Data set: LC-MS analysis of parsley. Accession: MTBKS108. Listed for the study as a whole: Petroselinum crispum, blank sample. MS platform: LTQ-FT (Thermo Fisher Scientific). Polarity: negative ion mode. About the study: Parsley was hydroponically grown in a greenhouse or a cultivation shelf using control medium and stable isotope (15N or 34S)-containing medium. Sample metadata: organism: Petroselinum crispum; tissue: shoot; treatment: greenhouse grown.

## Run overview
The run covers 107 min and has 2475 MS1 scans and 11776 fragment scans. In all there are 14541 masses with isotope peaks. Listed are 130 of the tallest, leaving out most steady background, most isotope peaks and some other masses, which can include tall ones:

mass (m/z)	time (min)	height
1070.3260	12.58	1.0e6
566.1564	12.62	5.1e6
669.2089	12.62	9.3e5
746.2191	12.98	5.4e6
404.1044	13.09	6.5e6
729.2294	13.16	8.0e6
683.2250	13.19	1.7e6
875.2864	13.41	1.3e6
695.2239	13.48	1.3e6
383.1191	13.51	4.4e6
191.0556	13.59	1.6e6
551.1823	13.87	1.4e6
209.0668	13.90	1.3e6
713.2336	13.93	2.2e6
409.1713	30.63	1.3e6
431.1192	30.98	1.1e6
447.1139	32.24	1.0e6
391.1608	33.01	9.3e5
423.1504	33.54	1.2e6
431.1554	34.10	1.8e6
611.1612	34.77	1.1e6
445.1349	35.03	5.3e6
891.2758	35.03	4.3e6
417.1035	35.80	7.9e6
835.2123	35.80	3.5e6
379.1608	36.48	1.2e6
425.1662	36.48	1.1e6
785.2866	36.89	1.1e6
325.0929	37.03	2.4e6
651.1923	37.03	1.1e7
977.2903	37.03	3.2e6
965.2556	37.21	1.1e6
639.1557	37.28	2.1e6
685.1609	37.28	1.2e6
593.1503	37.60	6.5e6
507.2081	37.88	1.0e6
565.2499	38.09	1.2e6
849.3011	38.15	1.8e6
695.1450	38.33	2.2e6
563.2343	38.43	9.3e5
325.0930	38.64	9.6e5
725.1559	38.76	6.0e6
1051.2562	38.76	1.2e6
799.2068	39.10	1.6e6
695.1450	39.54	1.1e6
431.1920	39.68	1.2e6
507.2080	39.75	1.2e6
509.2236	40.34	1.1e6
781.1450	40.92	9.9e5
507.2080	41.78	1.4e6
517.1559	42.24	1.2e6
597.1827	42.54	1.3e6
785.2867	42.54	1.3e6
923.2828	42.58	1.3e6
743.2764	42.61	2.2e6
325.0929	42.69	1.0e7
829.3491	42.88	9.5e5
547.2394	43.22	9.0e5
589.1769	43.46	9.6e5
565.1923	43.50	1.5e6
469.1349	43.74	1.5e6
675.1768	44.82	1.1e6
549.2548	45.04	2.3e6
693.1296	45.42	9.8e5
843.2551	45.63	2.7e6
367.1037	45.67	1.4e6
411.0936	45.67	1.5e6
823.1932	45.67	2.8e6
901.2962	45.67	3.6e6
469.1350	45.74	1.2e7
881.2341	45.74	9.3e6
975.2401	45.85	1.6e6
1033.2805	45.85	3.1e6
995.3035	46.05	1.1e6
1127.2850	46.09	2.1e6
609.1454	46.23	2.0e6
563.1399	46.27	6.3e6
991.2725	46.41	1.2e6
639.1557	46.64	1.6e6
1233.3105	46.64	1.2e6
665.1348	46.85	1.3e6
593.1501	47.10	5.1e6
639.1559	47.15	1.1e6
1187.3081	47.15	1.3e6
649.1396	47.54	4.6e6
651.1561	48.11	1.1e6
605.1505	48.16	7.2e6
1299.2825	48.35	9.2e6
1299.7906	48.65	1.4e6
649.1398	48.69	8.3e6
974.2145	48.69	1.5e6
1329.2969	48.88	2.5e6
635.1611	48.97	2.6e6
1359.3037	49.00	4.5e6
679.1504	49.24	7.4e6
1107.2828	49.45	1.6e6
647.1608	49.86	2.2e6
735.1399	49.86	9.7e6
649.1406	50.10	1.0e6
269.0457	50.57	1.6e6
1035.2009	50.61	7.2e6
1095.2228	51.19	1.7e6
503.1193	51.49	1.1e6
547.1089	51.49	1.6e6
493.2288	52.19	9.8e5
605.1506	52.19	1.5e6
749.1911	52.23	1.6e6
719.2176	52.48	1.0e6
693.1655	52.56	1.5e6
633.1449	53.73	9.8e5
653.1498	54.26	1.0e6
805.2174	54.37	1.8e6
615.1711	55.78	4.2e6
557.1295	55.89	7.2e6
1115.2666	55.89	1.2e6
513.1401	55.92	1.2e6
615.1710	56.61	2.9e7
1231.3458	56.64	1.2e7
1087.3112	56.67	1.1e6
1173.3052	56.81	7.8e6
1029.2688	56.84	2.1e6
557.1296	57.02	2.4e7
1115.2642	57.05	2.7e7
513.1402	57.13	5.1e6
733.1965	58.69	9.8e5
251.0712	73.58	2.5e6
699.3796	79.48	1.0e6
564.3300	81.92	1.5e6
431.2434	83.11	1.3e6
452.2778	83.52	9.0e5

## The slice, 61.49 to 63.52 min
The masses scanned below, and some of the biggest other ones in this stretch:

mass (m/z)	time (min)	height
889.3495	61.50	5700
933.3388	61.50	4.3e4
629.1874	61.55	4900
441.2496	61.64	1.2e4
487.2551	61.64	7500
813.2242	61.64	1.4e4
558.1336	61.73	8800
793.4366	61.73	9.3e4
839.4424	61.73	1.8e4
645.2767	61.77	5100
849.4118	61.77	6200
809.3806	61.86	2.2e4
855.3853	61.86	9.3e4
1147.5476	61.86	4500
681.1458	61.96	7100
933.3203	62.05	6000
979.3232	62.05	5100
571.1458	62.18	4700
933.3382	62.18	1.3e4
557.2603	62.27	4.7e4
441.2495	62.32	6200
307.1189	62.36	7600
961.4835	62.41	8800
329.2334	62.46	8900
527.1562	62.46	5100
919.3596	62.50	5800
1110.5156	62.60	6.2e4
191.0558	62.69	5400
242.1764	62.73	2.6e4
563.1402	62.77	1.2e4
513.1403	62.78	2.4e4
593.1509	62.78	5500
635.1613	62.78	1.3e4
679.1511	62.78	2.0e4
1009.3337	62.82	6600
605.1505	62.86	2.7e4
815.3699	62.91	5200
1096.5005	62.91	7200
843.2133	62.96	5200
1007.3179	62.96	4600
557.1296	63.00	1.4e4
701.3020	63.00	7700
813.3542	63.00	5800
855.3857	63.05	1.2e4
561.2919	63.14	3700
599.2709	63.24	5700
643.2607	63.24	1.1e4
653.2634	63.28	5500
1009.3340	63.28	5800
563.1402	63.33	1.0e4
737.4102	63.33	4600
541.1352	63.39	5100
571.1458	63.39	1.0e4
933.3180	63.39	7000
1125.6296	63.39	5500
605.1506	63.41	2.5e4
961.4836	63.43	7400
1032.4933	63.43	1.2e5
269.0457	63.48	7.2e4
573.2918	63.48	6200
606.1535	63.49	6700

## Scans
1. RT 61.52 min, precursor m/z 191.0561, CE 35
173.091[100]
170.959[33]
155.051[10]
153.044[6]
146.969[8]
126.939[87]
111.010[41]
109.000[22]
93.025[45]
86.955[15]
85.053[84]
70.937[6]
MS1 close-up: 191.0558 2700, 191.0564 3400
Ion formula probably C7H11O6-. Much of the strong signal is not assigned to this ion.

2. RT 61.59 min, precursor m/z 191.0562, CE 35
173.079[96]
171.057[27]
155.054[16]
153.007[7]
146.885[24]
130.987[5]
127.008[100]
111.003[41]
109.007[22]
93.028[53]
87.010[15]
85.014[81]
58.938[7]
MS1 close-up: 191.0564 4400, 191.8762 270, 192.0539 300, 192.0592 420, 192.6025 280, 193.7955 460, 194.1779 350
Ion formula probably C7H11O6-. Much of the strong signal is not assigned to this ion.

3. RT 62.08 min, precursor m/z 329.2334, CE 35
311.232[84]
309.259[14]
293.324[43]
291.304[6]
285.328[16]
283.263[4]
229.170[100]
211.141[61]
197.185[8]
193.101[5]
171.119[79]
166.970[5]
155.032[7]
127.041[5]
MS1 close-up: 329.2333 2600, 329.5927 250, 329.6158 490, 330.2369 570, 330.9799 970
Ion formula probably C18H33O5-. A better scan would help confirm this. Much of the strong signal is not assigned to this ion.

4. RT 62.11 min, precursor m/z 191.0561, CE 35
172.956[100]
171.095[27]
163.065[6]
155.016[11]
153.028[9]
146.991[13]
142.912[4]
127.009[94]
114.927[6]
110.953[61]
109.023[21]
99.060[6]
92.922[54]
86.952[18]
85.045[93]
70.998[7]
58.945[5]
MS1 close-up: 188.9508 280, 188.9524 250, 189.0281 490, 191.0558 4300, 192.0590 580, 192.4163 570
Ion formula probably C7H11O6-. Much of the strong signal is not assigned to this ion.

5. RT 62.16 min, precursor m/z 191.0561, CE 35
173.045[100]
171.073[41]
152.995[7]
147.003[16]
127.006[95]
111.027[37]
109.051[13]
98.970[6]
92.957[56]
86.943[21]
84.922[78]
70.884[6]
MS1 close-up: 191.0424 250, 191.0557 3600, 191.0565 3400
[M-H]- of C7H12O6; best candidate, uncertain: Quinic acid, O=C(O)C1(O)CC(O)C(O)C(O)C1. Much of the strong signal is not assigned to this ion. The spectrum may be mixed.

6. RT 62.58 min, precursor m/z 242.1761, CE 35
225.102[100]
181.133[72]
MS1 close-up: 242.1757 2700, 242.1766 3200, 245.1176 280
Ion formula probably C13H24NO3-. Much of the strong signal is not assigned to this ion.

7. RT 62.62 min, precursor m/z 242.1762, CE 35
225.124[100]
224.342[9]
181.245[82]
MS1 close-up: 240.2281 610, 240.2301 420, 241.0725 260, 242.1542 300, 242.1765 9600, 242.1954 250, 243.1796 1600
Ion formula probably C13H24NO3-. A better scan would help confirm this. Much of the strong signal is not assigned to this ion.

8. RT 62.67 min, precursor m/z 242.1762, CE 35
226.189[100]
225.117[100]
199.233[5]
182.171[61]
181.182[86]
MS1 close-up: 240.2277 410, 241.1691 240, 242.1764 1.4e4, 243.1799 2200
Ion formula probably C13H24NO3-. A better scan would help confirm this. Much of the strong signal is not assigned to this ion.

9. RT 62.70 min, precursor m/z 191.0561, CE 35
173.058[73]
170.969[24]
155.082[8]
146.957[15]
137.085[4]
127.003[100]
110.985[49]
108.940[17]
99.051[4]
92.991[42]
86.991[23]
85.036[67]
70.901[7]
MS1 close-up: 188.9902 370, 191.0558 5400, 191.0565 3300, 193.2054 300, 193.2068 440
Ion formula probably C7H11O6-. Much of the strong signal is not assigned to this ion.

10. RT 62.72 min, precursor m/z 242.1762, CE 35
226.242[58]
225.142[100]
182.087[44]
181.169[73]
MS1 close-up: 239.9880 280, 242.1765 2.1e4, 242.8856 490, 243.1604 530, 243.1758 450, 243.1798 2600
Ion formula probably C13H24NO3-. Much of the strong signal is not assigned to this ion.

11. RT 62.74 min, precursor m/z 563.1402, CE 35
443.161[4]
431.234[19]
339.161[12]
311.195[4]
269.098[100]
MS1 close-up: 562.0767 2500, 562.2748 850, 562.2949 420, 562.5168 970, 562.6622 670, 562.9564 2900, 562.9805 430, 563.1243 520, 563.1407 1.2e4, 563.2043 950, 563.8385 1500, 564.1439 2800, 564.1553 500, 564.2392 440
[M-H]- of C26H28O14; a weak lead is Apiin, O=c1cc(-c2ccc(O)cc2)oc2cc(OC3OC(CO)C(O)C(O)C3OC3OCC(O)(CO)C3O)cc(O)c12 or something close to it. A better scan would help confirm this.
Peak formulas, by exact mass:
  339.161 C21H23O4-
  269.098 C20H13O-
Ranked candidates for C26H28O14 [M-H]-:
  0.21 Apiin, O=c1cc(-c2ccc(O)cc2)oc2cc(OC3OC(CO)C(O)C(O)C3OC3OCC(O)(CO)C3O)cc(O)c12
  0.03 lucidin 3-O-beta-primveroside, O=C1c2ccccc2C(=O)c2c1cc(OC1OC(COC3OCC(O)C(O)C3O)C(O)C(O)C1O)c(CO)c2O
  0.76 none of these

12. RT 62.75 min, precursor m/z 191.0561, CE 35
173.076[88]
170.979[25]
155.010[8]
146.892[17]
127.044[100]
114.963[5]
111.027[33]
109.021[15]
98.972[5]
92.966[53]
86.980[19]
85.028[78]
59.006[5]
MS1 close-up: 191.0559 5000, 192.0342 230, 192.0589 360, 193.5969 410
Ion formula probably C7H11O6-. Much of the strong signal is not assigned to this ion.

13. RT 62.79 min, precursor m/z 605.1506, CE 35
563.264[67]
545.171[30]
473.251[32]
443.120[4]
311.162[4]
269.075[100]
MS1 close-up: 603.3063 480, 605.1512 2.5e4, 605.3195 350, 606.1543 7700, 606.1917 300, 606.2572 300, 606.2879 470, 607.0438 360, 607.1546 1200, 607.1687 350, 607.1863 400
Ion formula probably C28H29O15-. A better scan would help confirm this. Much of the strong signal is not assigned to this ion.

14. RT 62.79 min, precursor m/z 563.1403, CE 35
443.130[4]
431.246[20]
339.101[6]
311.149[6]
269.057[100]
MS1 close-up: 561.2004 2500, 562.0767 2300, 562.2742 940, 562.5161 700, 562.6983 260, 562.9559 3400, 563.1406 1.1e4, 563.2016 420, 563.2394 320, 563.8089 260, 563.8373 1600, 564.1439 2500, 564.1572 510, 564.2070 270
Composition C26H27O14-; not identified further. A better scan would help confirm this. Much of the strong signal is not assigned to this ion.

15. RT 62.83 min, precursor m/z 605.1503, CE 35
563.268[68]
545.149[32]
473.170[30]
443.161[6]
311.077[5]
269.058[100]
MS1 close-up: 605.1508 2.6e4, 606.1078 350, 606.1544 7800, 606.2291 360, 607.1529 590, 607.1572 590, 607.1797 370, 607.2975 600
Ion formula probably C28H29O15-. A better scan would help confirm this. Much of the strong signal is not assigned to this ion.

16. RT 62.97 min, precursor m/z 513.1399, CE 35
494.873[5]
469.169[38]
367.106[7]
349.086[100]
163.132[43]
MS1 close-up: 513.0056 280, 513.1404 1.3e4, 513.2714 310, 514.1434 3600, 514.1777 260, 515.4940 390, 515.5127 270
Candidate ion formulas, none certain: C28H22FN4O3S-, score 0.32.

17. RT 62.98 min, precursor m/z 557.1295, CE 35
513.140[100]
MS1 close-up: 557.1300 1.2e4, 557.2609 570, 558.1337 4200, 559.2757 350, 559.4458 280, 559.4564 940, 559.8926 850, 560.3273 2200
Ion formula probably C27H25O13-.
Peak formulas, by exact mass:
  513.140 C26H25O11-

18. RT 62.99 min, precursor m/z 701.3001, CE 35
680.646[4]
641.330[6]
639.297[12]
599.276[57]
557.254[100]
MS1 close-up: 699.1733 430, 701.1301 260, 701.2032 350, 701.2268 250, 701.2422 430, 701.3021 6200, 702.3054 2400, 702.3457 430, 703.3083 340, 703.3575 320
Level 4: C39H44F2N4O4S | [M-H]-.
Peak formulas, by exact mass:
  641.330 C38H43F2N4O3-
  639.297 C38H41F2N4OS-

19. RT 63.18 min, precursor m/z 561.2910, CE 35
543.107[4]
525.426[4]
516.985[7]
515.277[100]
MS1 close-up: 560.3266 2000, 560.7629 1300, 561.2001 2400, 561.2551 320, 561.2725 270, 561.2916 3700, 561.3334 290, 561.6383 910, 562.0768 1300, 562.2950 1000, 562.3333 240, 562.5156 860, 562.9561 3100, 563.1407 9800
Candidate ion formulas, none certain: C22H50N4O6PS2-, score 0.16. The spectrum may be mixed.

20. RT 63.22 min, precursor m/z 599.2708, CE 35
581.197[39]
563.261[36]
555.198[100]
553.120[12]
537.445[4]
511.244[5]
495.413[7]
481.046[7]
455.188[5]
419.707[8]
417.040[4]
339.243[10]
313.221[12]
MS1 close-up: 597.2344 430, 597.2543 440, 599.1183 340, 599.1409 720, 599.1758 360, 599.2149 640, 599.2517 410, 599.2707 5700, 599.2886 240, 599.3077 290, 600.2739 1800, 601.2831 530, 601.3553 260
Ion formula probably C29H43O13-. Much of the strong signal is not assigned to this ion.

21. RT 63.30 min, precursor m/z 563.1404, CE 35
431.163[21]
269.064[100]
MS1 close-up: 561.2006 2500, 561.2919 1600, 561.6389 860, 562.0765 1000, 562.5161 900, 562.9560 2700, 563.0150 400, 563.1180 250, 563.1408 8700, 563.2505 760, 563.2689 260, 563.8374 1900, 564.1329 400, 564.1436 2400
Composition C26H27O14-; not identified further. A better scan would help confirm this. Much of the strong signal is not assigned to this ion.

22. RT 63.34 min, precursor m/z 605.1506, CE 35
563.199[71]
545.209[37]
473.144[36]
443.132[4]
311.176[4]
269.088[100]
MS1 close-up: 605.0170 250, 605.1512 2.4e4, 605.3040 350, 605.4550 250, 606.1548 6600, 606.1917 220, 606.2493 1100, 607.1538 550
Ion formula probably C28H29O15-.
Peak formulas, by exact mass:
  473.144 C24H25O10-
  269.088 C9H17O9-

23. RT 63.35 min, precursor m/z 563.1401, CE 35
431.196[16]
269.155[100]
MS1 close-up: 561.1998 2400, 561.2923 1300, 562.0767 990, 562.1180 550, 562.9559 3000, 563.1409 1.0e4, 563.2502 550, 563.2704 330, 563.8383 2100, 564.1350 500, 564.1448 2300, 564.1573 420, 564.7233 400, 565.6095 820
Composition C26H27O14-; not identified further. A better scan would help confirm this.
Peak formulas, by exact mass:
  269.155 C18H21O2-
Ranked candidates for C26H28O14 [M-H]-:
  0.12 Apiin, O=c1cc(-c2ccc(O)cc2)oc2cc(OC3OC(CO)C(O)C(O)C3OC3OCC(O)(CO)C3O)cc(O)c12
  0.88 none of these

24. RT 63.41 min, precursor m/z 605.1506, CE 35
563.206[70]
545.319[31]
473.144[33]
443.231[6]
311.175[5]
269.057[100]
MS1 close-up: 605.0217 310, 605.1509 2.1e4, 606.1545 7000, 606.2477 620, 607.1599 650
Ion formula probably C28H29O15-. A better scan would help confirm this. Much of the strong signal is not assigned to this ion.

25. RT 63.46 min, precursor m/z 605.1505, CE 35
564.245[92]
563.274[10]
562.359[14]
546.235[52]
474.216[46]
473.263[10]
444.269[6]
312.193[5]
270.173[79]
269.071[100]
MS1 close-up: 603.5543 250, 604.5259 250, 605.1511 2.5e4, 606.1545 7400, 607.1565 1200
Ion formula probably C28H29O15-. Much of the strong signal is not assigned to this ion.

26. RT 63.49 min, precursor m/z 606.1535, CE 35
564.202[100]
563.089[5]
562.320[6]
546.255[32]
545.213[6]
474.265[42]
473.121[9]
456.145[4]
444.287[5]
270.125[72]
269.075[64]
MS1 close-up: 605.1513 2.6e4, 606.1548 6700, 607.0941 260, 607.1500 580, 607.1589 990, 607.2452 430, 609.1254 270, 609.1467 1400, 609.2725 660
Ion formula probably C28H29O15-. What was isolated is the M+1 isotope of that ion.

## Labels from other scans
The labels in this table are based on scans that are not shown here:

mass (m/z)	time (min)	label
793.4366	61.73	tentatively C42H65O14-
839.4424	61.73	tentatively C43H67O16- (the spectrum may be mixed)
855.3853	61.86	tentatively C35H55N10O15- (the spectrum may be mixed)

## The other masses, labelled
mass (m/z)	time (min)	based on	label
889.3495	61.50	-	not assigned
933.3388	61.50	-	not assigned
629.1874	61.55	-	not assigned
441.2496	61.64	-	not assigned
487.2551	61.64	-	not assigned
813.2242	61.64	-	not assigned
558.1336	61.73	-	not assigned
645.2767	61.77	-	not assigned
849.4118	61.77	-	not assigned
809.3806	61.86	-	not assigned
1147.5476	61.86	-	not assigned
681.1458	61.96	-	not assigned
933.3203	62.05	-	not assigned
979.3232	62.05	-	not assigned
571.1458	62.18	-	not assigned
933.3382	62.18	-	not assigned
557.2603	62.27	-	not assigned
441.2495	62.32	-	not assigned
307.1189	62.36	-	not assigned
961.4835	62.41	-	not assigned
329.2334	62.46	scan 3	tentatively C18H33O5- (the spectrum may be mixed)
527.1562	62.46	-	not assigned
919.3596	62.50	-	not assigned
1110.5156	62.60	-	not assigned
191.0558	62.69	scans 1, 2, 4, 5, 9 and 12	tentatively Quinic acid, C7H12O6 [M-H]- (the spectrum may be mixed)
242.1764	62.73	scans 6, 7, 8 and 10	tentatively C13H24NO3- (the spectrum may be mixed)
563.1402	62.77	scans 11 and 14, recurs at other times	tentatively Apiin or an isomer, C26H28O14 [M-H]- (perhaps background, or a peak's tail)
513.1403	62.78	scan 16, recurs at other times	not assigned (perhaps background, or a peak's tail)
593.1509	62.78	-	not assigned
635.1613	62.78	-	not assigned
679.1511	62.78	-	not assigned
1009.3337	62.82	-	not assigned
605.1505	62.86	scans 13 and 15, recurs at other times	tentatively C28H29O15- (the spectrum may be mixed) (perhaps background, or a peak's tail)
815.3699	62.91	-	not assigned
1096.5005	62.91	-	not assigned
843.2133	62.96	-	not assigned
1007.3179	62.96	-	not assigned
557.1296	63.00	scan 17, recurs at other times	tentatively C27H25O13- (perhaps background, or a peak's tail)
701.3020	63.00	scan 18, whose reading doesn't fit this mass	not assigned
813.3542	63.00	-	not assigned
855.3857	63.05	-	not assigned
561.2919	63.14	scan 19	not assigned
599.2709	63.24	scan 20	tentatively C29H43O13- (the spectrum may be mixed)
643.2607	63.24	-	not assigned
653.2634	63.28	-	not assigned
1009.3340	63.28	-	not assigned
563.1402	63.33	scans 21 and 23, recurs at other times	probably C26H27O14- (the spectrum may be mixed) (perhaps background, or a peak's tail)
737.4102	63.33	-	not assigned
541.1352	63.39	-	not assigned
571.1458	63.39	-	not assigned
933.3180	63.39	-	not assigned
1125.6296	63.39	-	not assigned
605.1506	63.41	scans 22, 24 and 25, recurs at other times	tentatively C28H29O15- (perhaps background, or a peak's tail)
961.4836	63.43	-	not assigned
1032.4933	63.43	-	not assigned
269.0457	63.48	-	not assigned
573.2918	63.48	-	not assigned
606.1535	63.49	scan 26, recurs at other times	perhaps an isotope peak of C28H29O15- (perhaps background, or a peak's tail)